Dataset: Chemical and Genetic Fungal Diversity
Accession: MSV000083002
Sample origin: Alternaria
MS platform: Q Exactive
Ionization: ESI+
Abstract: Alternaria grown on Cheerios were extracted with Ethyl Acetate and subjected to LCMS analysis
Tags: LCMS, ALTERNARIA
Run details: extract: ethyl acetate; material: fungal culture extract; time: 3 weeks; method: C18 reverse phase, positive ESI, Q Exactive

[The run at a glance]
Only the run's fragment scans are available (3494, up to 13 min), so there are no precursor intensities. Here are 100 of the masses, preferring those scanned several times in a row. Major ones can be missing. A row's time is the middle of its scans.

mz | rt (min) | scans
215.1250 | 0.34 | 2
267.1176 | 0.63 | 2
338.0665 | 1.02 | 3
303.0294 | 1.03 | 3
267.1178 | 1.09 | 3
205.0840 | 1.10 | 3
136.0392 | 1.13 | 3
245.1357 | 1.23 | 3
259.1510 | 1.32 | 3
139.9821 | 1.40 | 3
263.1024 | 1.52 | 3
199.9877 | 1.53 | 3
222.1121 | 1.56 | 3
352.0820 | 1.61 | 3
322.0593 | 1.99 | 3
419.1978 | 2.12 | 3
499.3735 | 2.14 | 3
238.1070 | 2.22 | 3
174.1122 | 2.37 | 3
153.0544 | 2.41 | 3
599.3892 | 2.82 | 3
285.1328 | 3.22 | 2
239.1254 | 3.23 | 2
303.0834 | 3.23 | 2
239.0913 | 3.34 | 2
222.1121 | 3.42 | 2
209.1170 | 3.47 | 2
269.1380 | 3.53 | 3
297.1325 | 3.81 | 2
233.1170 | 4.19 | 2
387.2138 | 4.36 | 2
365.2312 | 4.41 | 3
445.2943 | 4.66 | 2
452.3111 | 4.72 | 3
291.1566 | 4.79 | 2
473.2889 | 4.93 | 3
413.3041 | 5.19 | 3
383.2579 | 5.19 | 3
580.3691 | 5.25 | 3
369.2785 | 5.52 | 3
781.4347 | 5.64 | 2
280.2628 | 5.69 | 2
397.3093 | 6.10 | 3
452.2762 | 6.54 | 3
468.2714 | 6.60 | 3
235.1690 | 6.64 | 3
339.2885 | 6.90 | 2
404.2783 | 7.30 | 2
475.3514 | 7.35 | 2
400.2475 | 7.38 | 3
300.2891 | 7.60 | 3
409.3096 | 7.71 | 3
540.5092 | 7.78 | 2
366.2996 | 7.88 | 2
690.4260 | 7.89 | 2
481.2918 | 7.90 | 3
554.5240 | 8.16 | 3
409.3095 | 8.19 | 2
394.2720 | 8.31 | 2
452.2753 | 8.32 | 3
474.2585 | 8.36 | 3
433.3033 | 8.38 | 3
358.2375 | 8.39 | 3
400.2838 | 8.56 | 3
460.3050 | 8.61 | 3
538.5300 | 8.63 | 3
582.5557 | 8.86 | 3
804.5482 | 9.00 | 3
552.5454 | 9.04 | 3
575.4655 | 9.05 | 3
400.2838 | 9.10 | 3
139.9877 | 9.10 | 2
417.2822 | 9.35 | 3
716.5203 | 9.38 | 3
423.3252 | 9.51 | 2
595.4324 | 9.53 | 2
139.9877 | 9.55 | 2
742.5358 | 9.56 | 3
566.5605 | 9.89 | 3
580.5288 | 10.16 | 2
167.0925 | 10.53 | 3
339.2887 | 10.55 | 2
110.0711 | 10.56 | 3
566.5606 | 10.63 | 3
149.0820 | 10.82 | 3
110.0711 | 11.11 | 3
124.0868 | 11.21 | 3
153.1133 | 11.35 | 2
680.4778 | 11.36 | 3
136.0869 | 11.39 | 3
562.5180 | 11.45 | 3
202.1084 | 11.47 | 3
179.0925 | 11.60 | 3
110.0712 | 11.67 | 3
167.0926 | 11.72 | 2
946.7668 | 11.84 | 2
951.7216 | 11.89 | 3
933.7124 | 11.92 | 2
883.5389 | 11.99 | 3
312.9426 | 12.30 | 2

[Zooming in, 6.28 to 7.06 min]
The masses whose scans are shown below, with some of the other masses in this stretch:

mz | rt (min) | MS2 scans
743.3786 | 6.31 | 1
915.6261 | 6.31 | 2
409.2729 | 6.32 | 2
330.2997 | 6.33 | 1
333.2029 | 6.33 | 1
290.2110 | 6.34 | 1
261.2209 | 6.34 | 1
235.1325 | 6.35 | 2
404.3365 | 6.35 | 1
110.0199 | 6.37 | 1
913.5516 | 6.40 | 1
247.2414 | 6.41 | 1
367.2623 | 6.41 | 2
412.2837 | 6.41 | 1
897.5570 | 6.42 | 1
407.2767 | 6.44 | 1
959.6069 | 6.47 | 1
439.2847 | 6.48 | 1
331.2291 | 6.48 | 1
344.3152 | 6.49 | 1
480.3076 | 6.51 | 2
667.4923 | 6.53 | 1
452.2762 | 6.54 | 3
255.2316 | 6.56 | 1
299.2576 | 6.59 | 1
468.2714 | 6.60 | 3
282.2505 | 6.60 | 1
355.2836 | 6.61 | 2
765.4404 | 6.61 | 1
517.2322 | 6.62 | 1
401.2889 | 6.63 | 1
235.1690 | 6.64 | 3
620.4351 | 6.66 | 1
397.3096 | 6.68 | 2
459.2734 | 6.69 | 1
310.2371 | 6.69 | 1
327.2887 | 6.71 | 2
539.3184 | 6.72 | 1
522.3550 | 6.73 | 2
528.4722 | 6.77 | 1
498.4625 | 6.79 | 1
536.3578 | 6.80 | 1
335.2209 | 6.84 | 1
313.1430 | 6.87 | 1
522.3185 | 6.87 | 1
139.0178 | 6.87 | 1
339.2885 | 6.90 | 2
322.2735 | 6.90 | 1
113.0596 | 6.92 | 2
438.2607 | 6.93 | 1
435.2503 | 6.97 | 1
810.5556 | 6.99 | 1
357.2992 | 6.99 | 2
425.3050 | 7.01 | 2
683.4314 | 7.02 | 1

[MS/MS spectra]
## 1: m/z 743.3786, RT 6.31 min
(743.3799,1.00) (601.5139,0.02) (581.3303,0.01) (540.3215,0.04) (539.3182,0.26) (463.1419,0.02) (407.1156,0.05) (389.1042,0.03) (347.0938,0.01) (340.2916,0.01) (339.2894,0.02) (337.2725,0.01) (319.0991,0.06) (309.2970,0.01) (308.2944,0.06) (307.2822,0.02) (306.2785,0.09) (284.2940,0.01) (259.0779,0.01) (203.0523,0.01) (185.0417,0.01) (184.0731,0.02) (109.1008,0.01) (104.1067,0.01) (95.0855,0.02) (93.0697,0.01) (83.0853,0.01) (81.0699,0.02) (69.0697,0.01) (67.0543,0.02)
Ion C35H60NaO15+, likely [M+Na]+ of C35H60O15; structure open. Confidence 0.96.
Peaks:
- 67.0543: C5H7+
- 81.0699: C6H9+
- 95.0855: C7H11+
- 203.0523: C6H12NaO6+
- 259.0779: C9H16NaO7+
- 319.0991: C11H20NaO9+
- 339.2894: C21H39O3+
- 389.1042: C14H22NaO11+
- 407.1156: C14H24NaO12+
- 463.1419: C17H28NaO13+
- 539.3182: C27H48NaO9+
- 743.3799: precursor
Possible structures for C35H60O15 [M+Na]+ (probability):
- COC(=O)CCCCCCCC=CCCCCCCC(C)OC1OC(COC(C)=O)C(O)C(O)C1OC1OC(COC(C)=O)C(O)C(O)C1O 0.12
- CCCCCC=CCC=CCCCCCCCC(=O)OCC(O)COC1OC(COC2OC(COC(C)=O)C(O)C(O)C2O)C(O)C(O)C1O (in silico) 0.06
- not listed 0.82

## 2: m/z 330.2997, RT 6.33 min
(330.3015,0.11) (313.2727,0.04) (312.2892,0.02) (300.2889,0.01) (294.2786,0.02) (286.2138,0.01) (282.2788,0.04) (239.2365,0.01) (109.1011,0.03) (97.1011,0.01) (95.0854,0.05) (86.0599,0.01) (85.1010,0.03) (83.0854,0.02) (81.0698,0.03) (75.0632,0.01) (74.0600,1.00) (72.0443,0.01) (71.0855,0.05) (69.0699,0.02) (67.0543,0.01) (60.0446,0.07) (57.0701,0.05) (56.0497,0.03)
Ion formula C19H40NO3+; adduct and structure open. Confidence 1.00.
Peaks:
- 57.0701: C4H9+
- 60.0446: C2H6NO+
- 71.0855: C5H11+
- 74.0600: C3H8NO+
- 95.0854: C7H11+
- 313.2727: C19H37O3+ (NH3 lost)
- 330.3015: precursor

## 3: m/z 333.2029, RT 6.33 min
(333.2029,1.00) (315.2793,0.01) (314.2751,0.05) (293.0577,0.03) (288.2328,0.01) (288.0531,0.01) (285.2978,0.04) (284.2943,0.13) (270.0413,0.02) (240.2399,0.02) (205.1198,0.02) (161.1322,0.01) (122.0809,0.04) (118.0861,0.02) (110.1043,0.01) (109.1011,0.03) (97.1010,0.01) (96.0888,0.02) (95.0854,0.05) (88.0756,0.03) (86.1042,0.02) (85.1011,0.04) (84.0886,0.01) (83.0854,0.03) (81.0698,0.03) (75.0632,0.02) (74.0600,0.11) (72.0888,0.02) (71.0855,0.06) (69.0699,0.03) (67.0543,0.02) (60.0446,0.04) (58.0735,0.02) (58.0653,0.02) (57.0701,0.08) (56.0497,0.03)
Ion formula C18H30NaO4+; adduct and structure open. This ion alone may not settle the call.

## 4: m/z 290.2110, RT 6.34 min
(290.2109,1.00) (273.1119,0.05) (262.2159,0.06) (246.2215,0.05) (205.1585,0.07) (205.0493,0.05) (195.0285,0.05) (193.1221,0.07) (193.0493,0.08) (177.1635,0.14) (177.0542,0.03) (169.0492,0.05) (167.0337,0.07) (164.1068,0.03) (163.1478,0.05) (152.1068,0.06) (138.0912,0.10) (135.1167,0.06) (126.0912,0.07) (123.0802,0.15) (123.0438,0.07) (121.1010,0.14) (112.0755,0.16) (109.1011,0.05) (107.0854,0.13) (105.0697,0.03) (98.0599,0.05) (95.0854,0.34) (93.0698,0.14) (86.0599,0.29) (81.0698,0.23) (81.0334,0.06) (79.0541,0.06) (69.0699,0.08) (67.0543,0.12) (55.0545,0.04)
Ion formula C18H28NO2+; adduct and structure open. Confidence 1.00.
Peaks:
- 55.0545: C4H7+
- 67.0543: C5H7+
- 69.0699: C5H9+
- 79.0541: C6H7+
- 81.0334: C5H5O+
- 81.0698: C6H9+
- 86.0599: C4H8NO+
- 93.0698: C7H9+
- 95.0854: C7H11+
- 98.0599: C5H8NO+
- 105.0697: C8H9+
- 107.0854: C8H11+
- 109.1011: C8H13+
- 112.0755: C6H10NO+
- 123.0438: C7H7O2+
- 123.0802: C8H11O+
- 126.0912: C7H12NO+
- 135.1167: C10H15+
- 138.0912: C8H12NO+
- 152.1068: C9H14NO+
- 163.1478: C12H19+
- 164.1068: C10H14NO+
- 177.1635: C13H21+
- 193.1221: C12H17O2+ (C6H11N lost)
- 205.1585: C14H21O+ (C4H7NO lost)
- 246.2215: C17H28N+ (CO2 lost)
- 262.2159: C17H28NO+ (CO lost)
- 290.2109: precursor

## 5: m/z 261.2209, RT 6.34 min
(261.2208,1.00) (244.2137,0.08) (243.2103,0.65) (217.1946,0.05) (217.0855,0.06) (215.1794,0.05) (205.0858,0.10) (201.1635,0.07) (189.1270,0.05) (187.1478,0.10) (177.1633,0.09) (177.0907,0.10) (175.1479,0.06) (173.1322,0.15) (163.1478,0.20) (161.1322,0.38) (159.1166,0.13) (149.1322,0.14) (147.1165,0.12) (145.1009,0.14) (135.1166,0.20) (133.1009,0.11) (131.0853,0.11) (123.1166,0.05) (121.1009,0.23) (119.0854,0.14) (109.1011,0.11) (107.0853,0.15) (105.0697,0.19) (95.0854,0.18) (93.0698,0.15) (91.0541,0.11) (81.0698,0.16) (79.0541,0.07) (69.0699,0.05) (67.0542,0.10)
A weak lead: FA 18:3, C18H30O2, [M+H-H2O]+. Confidence 0.51.
Peaks:
- 67.0542: C5H7+
- 69.0699: C5H9+
- 79.0541: C6H7+
- 81.0698: C6H9+
- 91.0541: C7H7+
- 93.0698: C7H9+
- 95.0854: C7H11+
- 105.0697: C8H9+
- 107.0853: C8H11+
- 109.1011: C8H13+
- 119.0854: C9H11+
- 123.1166: C9H15+
- 131.0853: C10H11+
- 133.1009: C10H13+
- 135.1166: C10H15+
- 145.1009: C11H13+
- 147.1165: C11H15+
- 149.1322: C11H17+
- 159.1166: C12H15+
- 161.1322: C12H17+
- 163.1478: C12H19+ (C6H10O lost)
- 173.1322: C13H17+ (C5H12O lost)
- 175.1479: C13H19+ (C5H10O lost)
- 177.1633: C13H21+ (C5H8O lost)
- 187.1478: C14H19+ (C4H10O lost)
- 189.1270: C13H17O+ (C5H12 lost)
- 201.1635: C15H21+ (C3H8O lost)
- 215.1794: C16H23+ (C2H6O lost)
- 217.1946: C16H25+ (C2H4O lost)
- 243.2103: C18H27+ (H2O lost)
- 261.2208: precursor

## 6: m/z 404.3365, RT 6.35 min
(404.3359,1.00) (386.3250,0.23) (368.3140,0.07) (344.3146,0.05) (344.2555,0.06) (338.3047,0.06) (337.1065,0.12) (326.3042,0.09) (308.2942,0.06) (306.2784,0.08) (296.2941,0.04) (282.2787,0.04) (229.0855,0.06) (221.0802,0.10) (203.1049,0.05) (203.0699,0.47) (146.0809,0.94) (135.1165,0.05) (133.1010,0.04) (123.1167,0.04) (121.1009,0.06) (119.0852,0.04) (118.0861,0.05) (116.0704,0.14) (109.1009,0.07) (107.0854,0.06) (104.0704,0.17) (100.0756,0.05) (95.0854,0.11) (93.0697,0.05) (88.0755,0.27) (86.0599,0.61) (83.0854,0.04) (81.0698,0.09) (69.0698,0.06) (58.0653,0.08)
Ion C22H46NO5+, likely [M+H]+ of C22H45NO5; structure open. Confidence 0.85.
Peaks:
- 58.0653: C3H8N+
- 69.0698: C5H9+
- 81.0698: C6H9+
- 83.0854: C6H11+
- 86.0599: C4H8NO+
- 88.0755: C4H10NO+
- 93.0697: C7H9+
- 95.0854: C7H11+
- 100.0756: C5H10NO+
- 104.0704: C4H10NO2+
- 107.0854: C8H11+
- 109.1009: C8H13+
- 116.0704: C5H10NO2+
- 118.0861: C5H12NO2+
- 119.0852: C9H11+
- 123.1167: C9H15+
- 133.1010: C10H13+
- 135.1165: C10H15+
- 146.0809: C6H12NO3+
- 282.2787: C18H36NO+
- 296.2941: C19H38NO+
- 306.2784: C20H36NO+
- 308.2942: C20H38NO+
- 326.3042: C20H40NO2+ (C2H6O3 lost)
- 338.3047: C21H40NO2+
- 344.3146: C20H42NO3+ (C2H4O2 lost)
- 386.3250: C22H44NO4+ (H2O lost)
- 404.3359: precursor

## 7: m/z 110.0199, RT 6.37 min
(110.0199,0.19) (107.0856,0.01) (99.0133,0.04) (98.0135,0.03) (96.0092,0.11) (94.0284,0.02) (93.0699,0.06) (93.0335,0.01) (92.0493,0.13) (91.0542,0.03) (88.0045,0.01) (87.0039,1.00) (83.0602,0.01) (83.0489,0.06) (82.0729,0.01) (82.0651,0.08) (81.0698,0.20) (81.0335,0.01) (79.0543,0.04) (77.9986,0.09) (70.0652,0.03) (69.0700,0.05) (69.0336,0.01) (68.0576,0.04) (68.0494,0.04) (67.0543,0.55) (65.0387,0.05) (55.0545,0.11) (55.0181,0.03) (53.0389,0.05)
Reads as inorganic or metal-containing ion. A better scan would help confirm this. Confidence 0.89.

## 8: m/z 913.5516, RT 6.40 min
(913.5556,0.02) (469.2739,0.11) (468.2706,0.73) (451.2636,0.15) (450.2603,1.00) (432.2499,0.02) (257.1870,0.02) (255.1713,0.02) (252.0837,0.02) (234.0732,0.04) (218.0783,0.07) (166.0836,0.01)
Best ion formula, uncertain: C52H78N2NaO10+. Confidence 0.83.
Peaks:
- 218.0783: C10H13NNaO3+
- 450.2603: C26H37NNaO4+
- 468.2706: C26H39NNaO5+
- 913.5556: precursor

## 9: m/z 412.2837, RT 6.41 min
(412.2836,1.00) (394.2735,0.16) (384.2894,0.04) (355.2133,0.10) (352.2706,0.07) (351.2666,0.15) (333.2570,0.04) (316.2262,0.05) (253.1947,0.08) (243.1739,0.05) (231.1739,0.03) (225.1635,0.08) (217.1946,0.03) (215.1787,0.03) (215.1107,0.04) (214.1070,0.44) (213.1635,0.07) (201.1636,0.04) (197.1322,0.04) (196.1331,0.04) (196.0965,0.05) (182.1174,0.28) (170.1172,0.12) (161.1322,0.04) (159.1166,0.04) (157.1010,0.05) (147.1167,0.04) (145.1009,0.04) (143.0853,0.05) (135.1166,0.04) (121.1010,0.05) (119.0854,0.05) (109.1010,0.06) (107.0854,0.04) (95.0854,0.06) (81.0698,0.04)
Ion formula C26H38NO3+; adduct and structure open. This ion alone may not settle the call. Confidence 0.94.
Peaks:
- 81.0698: C6H9+
- 95.0854: C7H11+
- 107.0854: C8H11+
- 109.1010: C8H13+
- 119.0854: C9H11+
- 135.1166: C10H15+
- 143.0853: C11H11+
- 145.1009: C11H13+
- 147.1167: C11H15+
- 157.1010: C12H13+
- 159.1166: C12H15+
- 161.1322: C12H17+
- 170.1172: C9H16NO2+
- 182.1174: C10H16NO2+
- 196.0965: C10H14NO3+
- 196.1331: C11H18NO2+
- 197.1322: C15H17+
- 201.1636: C15H21+
- 213.1635: C16H21+
- 215.1787: C16H23+
- 217.1946: C16H25+
- 225.1635: C17H21+
- 231.1739: C16H23O+
- 243.1739: C17H23O+
- 253.1947: C19H25+
- 316.2262: C20H30NO2+ (C6H8O lost)
- 333.2570: C25H33+ (CH5NO3 lost)
- 351.2666: C25H35O+ (CH3NO2 lost)
- 355.2133: C22H29NO3+•
- 384.2894: C25H38NO2+ (CO lost)
- 394.2735: C26H36NO2+ (H2O lost)
- 412.2836: precursor

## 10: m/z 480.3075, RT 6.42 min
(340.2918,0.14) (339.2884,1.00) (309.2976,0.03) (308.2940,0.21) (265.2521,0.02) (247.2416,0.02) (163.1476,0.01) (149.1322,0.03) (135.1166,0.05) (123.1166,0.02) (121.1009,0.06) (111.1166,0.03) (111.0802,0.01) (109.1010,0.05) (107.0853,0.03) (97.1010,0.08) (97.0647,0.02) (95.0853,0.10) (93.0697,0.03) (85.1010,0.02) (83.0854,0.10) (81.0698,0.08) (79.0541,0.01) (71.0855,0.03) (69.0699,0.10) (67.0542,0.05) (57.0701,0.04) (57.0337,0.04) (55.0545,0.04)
LPE 18:1, C23H46NO7P, [M+H]+; lysophosphatidylethanolamine by its class-specific fragments.
Peaks:
- 57.0337: C3H5O+
- 57.0701: C4H9+
- 67.0542: C5H7+
- 69.0699: C5H9+
- 81.0698: C6H9+
- 83.0854: C6H11+
- 95.0853: C7H11+
- 97.1010: C7H13+
- 109.1010: C8H13+
- 135.1166: C10H15+
- 308.2940: C20H38NO+
- 339.2884: C21H39O3+

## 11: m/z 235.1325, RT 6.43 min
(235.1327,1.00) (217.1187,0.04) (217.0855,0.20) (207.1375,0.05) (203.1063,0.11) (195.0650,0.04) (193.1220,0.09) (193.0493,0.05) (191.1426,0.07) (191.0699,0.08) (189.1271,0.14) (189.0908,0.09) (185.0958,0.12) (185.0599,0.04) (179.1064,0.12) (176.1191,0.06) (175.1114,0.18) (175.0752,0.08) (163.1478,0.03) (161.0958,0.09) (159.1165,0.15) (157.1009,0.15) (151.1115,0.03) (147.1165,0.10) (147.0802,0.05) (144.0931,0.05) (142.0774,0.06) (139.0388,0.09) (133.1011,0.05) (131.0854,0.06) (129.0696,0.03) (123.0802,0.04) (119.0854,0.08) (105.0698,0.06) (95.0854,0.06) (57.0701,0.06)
Ion C14H19O3+, likely [M+H]+ of C14H18O3; structure open. Confidence 0.89. Likely class: Pyrans.
Peaks:
- 57.0701: C4H9+
- 95.0854: C7H11+
- 105.0698: C8H9+
- 119.0854: C9H11+
- 123.0802: C8H11O+
- 129.0696: C10H9+
- 131.0854: C10H11+
- 133.1011: C10H13+
- 139.0388: C7H7O3+ (C7H12 lost)
- 142.0774: C11H10+•
- 144.0931: C11H12+•
- 147.0802: C10H11O+ (C4H8O2 lost)
- 147.1165: C11H15+ (C3H4O3 lost)
- 151.1115: C10H15O+ (C4H4O2 lost)
- 157.1009: C12H13+ (C2H6O3 lost)
- 159.1165: C12H15+ (C2H4O3 lost)
- 161.0958: C11H13O+ (C3H6O2 lost)
- 163.1478: C12H19+ (C2O3 lost)
- 175.0752: C11H11O2+ (C3H8O lost)
- 175.1114: C12H15O+ (C2H4O2 lost)
- 176.1191: C12H16O+•
- 179.1064: C11H15O2+ (C3H4O lost)
- 185.0958: C13H13O+
- 189.0908: C12H13O2+ (C2H6O lost)
- 189.1271: C13H17O+ (CH2O2 lost)
- 191.0699: C11H11O3+ (C3H8 lost)
- 191.1426: C13H19O+ (CO2 lost)
- 193.1220: C12H17O2+ (C2H2O lost)
- 203.1063: C13H15O2+ (CH4O lost)
- 207.1375: C13H19O2+ (CO lost)
- 235.1327: precursor
Possible structures for C14H18O3 [M+H]+ (probability):
- Phomenin B, CC=C(C)C=C(C)c1cc(OC)c(C)c(=O)o1 0.28
- CC=C(C)C=C(C)c1oc(=O)cc(OC)c1C 0.14
- CCC=C(C)C=Cc1cc(OC)c(C)c(=O)o1 0.04
- not listed 0.54

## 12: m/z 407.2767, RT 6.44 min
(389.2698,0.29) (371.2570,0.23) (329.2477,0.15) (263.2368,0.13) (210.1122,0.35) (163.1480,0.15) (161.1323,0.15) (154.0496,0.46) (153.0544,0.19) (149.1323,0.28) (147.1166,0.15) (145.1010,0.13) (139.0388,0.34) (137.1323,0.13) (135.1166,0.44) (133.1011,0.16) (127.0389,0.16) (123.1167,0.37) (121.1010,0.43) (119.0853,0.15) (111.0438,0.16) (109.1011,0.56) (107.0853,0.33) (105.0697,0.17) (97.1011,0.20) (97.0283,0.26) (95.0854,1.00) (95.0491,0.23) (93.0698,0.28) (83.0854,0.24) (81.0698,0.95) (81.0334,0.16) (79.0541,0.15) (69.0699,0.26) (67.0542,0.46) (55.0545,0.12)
Best ion formula, uncertain: C24H39O5+. Confidence 0.78.
Peaks:
- 55.0545: C4H7+
- 67.0542: C5H7+
- 69.0699: C5H9+
- 79.0541: C6H7+
- 81.0334: C5H5O+
- 81.0698: C6H9+
- 83.0854: C6H11+
- 93.0698: C7H9+
- 95.0491: C6H7O+
- 95.0854: C7H11+
- 97.0283: C5H5O2+
- 97.1011: C7H13+
- 105.0697: C8H9+
- 107.0853: C8H11+
- 109.1011: C8H13+
- 111.0438: C6H7O2+
- 119.0853: C9H11+
- 123.1167: C9H15+
- 127.0389: C6H7O3+
- 133.1011: C10H13+
- 135.1166: C10H15+
- 137.1323: C10H17+
- 139.0388: C7H7O3+
- 145.1010: C11H13+
- 147.1166: C11H15+
- 149.1323: C11H17+
- 153.0544: C8H9O3+
- 161.1323: C12H17+
- 163.1480: C12H19+
- 263.2368: C18H31O+
- 329.2477: C22H33O2+ (C2H6O3 lost)
- 371.2570: C24H35O3+ (2 H2O lost)

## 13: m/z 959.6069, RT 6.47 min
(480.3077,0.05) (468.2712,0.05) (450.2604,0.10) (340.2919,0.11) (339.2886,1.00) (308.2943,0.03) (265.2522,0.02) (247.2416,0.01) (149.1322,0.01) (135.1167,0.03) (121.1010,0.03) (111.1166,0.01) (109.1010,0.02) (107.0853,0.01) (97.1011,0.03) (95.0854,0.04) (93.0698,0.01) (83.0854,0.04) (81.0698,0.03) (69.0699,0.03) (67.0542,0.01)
Appears at about the same time as scan 10, and together they fit one molecule, C23H46NO7P, as [M+H]+ there and [2M+H]+ here. A weak lead: LPE 18:1, C23H46NO7P, [2M+H]+. This ion alone may not settle the call. Confidence 0.60.
Peaks:
- 339.2886: C21H39O3+
- 450.2604: C21H41NO7P+
- 468.2712: C21H43NO8P+
- 480.3077: C23H47NO7P+

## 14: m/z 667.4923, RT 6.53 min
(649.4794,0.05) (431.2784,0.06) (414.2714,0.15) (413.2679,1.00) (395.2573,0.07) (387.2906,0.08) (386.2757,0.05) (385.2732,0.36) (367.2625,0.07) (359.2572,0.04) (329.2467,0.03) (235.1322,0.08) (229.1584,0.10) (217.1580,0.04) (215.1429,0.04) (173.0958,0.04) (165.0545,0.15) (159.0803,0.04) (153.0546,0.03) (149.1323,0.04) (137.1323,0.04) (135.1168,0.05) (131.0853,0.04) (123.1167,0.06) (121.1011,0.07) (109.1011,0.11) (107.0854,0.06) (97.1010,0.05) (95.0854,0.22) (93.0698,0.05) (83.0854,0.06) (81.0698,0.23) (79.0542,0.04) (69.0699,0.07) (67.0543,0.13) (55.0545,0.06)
Ion C42H67O6+; neutral C42H66O6, RDBE 10; structure open.
Peaks:
- 55.0545: C4H7+
- 67.0543: C5H7+
- 69.0699: C5H9+
- 81.0698: C6H9+
- 83.0854: C6H11+
- 93.0698: C7H9+
- 95.0854: C7H11+
- 97.1010: C7H13+
- 107.0854: C8H11+
- 109.1011: C8H13+
- 123.1167: C9H15+
- 135.1168: C10H15+
- 159.0803: C11H11O+
- 165.0545: C9H9O3+
- 173.0958: C12H13O+
- 215.1429: C15H19O+
- 229.1584: C16H21O+
- 235.1322: C14H19O3+
- 367.2625: C25H35O2+
- 385.2732: C25H37O3+
- 395.2573: C26H35O3+
- 413.2679: C26H37O4+
- 431.2784: C26H39O5+
- 649.4794: C42H65O5+ (H2O lost)

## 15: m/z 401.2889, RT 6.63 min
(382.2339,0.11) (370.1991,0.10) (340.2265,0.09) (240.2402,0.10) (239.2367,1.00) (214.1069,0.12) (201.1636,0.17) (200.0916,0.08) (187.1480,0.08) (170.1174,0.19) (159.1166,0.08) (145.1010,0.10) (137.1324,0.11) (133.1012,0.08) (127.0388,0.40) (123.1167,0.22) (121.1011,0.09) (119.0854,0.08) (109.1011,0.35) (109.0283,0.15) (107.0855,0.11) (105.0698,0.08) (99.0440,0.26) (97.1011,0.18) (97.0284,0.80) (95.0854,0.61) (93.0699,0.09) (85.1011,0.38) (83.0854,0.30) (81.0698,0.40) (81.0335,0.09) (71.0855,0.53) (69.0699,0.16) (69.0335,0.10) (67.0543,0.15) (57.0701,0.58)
Ion formula C22H41O6+; adduct and structure open. Confidence 1.00.
Peaks:
- 57.0701: C4H9+
- 67.0543: C5H7+
- 69.0335: C4H5O+
- 69.0699: C5H9+
- 71.0855: C5H11+
- 81.0335: C5H5O+
- 81.0698: C6H9+
- 83.0854: C6H11+
- 85.1011: C6H13+
- 93.0699: C7H9+
- 95.0854: C7H11+
- 97.0284: C5H5O2+
- 97.1011: C7H13+
- 99.0440: C5H7O2+
- 105.0698: C8H9+
- 107.0855: C8H11+
- 109.0283: C6H5O2+
- 109.1011: C8H13+
- 119.0854: C9H11+
- 123.1167: C9H15+
- 127.0388: C6H7O3+
- 133.1012: C10H13+
- 137.1324: C10H17+
- 145.1010: C11H13+
- 159.1166: C12H15+
- 187.1480: C14H19+
- 201.1636: C15H21+
- 239.2367: C16H31O+

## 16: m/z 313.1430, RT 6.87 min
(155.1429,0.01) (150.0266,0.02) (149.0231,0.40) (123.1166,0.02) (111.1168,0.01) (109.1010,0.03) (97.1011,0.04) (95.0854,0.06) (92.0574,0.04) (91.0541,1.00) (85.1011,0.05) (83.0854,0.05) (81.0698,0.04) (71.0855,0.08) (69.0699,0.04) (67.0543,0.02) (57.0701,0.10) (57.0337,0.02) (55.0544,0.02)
Ion formula C19H21O4+; adduct and structure open. Confidence 1.00. Likely class: Benzene and substituted derivatives.
Peaks:
- 57.0701: C4H9+
- 69.0699: C5H9+
- 71.0855: C5H11+
- 81.0698: C6H9+
- 83.0854: C6H11+
- 85.1011: C6H13+
- 91.0541: C7H7+
- 95.0854: C7H11+
- 149.0231: C8H5O3+

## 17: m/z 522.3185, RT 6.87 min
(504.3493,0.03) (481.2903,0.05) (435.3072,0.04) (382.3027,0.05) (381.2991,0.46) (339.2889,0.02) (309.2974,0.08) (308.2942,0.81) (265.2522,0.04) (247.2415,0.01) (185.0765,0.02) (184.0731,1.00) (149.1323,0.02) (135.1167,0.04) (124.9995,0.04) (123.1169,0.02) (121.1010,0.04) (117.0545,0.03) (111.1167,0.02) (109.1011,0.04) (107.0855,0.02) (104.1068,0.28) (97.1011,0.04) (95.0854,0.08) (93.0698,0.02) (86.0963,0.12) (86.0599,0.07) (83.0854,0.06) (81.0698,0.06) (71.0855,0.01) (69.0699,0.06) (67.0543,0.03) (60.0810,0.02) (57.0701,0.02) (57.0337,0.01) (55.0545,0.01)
Ion formula C25H49NO8P+; adduct and structure open. Confidence 0.99. Likely class: Glycerophospholipids.
Peaks:
- 69.0699: C5H9+
- 81.0698: C6H9+
- 83.0854: C6H11+
- 86.0599: C4H8NO+
- 86.0963: C5H12N+
- 95.0854: C7H11+
- 97.1011: C7H13+
- 104.1068: C5H14NO+
- 124.9995: C2H6O4P+
- 135.1167: C10H15+
- 184.0731: C5H15NO4P+
- 308.2942: C20H38NO+
- 381.2991: C23H41O4+
- 481.2903: C23H46O8P+ (C2H3N lost)

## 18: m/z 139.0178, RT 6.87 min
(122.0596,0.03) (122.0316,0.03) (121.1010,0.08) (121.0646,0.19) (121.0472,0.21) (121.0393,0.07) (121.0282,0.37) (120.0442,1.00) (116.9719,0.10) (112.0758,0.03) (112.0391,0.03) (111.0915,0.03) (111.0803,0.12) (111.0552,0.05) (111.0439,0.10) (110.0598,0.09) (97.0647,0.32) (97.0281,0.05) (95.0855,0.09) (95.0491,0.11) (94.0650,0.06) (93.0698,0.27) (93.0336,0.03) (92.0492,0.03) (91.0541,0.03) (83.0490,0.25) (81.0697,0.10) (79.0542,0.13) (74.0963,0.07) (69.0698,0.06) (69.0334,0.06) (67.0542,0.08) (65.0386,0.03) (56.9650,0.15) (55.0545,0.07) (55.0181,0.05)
Likely calcium adduct ion: CaC4H7N2O+. A better scan would help confirm this. Confidence 0.77.

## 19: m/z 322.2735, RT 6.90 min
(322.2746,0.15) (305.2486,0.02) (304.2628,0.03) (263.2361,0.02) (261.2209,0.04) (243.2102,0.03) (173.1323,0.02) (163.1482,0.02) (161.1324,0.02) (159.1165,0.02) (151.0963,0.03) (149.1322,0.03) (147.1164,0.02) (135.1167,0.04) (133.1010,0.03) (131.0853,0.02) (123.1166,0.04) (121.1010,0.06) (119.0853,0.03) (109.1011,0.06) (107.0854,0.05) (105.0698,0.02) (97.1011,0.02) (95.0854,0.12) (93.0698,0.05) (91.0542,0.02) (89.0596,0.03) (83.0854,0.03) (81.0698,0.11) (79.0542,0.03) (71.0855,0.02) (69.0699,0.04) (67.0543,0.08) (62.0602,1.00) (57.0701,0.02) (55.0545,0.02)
A weak lead: NAE 18:3, C20H35NO2, [M+H]+. Confidence 0.97.
Peaks:
- 62.0602: C2H8NO+
- 67.0543: C5H7+
- 69.0699: C5H9+
- 81.0698: C6H9+
- 93.0698: C7H9+
- 95.0854: C7H11+
- 107.0854: C8H11+
- 109.1011: C8H13+
- 135.1167: C10H15+
- 261.2209: C18H29O+ (C2H7NO lost)
- 322.2746: precursor

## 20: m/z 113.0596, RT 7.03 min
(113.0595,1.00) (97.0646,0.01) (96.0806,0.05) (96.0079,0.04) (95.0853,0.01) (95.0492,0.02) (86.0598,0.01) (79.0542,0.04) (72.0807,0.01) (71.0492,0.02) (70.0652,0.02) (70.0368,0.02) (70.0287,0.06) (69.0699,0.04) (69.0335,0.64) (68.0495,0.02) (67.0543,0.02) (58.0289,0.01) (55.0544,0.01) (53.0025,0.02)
Tentatively (Hydroxyethyl)methacrylate, C=C(C)C(=O)OCCO (C6H10O3, [M+H-H2O]+). Confidence 0.67.
Peaks:
- 69.0335: C4H5O+ (C2H4O lost)
- 69.0699: C5H9+ (CO2 lost)
- 113.0595: precursor
Possible structures for C6H10O3 [M+H-H2O]+ (probability):
- (Hydroxyethyl)methacrylate, C=C(C)C(=O)OCCO 0.67
- not listed 0.33

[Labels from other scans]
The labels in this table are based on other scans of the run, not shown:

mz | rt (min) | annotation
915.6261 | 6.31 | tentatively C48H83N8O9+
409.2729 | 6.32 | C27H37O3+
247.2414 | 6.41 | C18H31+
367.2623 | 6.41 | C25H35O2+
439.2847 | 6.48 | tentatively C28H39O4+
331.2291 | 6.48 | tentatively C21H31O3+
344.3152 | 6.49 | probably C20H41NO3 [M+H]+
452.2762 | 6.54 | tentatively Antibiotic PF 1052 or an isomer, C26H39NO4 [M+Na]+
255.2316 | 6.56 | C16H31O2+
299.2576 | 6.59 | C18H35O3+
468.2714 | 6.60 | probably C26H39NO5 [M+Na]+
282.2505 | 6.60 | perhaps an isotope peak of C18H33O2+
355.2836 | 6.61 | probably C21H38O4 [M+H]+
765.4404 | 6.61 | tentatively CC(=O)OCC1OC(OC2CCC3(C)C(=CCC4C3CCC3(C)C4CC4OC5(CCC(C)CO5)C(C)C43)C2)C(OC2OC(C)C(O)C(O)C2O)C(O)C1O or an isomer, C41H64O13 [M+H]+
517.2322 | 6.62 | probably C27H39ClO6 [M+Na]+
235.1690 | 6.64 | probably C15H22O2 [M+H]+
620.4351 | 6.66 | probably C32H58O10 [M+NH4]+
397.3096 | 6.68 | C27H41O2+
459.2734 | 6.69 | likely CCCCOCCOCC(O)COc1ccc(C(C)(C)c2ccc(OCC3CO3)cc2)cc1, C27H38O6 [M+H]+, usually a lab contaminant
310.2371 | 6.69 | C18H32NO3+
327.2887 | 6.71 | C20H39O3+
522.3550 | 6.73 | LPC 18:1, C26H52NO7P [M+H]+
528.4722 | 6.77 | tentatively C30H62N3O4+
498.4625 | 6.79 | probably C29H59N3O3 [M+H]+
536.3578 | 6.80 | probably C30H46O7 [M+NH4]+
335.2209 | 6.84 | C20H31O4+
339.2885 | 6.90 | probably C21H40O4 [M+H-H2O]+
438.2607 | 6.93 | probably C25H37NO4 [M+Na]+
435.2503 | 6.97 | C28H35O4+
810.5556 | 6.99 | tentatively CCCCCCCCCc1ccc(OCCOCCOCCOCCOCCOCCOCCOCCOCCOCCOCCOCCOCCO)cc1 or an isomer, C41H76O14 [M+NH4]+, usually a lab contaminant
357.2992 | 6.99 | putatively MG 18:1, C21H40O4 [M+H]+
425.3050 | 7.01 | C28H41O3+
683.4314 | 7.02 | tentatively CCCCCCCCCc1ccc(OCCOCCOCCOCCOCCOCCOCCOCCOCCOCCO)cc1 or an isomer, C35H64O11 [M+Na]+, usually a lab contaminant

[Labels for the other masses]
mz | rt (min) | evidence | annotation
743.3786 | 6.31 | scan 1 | probably C35H60O15 [M+Na]+
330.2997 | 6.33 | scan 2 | C19H40NO3+
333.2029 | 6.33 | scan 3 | probably C18H30NaO4+
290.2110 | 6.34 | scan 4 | C18H28NO2+
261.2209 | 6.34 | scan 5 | tentatively FA 18:3, C18H30O2 [M+H-H2O]+
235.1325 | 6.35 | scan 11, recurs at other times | probably C14H18O3 [M+H]+ (perhaps background, or a peak's tail)
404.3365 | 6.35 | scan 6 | probably C22H45NO5 [M+H]+
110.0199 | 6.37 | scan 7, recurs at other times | probably an inorganic or metal-containing ion (perhaps background, or a peak's tail)
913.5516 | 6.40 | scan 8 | tentatively C52H78N2NaO10+
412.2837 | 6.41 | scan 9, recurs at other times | probably C26H38NO3+ (perhaps background, or a peak's tail)
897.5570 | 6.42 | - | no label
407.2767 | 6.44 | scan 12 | tentatively C24H39O5+
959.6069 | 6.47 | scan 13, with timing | probably [2M+H]+ of the molecule that gives 480.3076 (LPE 18:1)
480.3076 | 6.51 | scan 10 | LPE 18:1, C23H46NO7P [M+H]+
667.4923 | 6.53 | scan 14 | C42H67O6+
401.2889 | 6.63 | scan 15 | C22H41O6+
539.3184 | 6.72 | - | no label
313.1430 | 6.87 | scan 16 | C19H21O4+
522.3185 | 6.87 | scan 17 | C25H49NO8P+
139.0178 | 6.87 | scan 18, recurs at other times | probably a calcium adduct ion (perhaps background, or a peak's tail)
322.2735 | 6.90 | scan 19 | tentatively NAE 18:3, C20H35NO2 [M+H]+
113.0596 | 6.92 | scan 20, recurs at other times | tentatively (Hydroxyethyl)methacrylate, C6H10O3 [M+H-H2O]+, usually a lab contaminant (perhaps background, or a peak's tail)

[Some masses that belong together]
- At 6.51 min, 2 masses probably come from one molecule, LPE 18:1 (C23H46NO7P): 480.3076 [M+H]+ and 959.6069 [2M+H]+.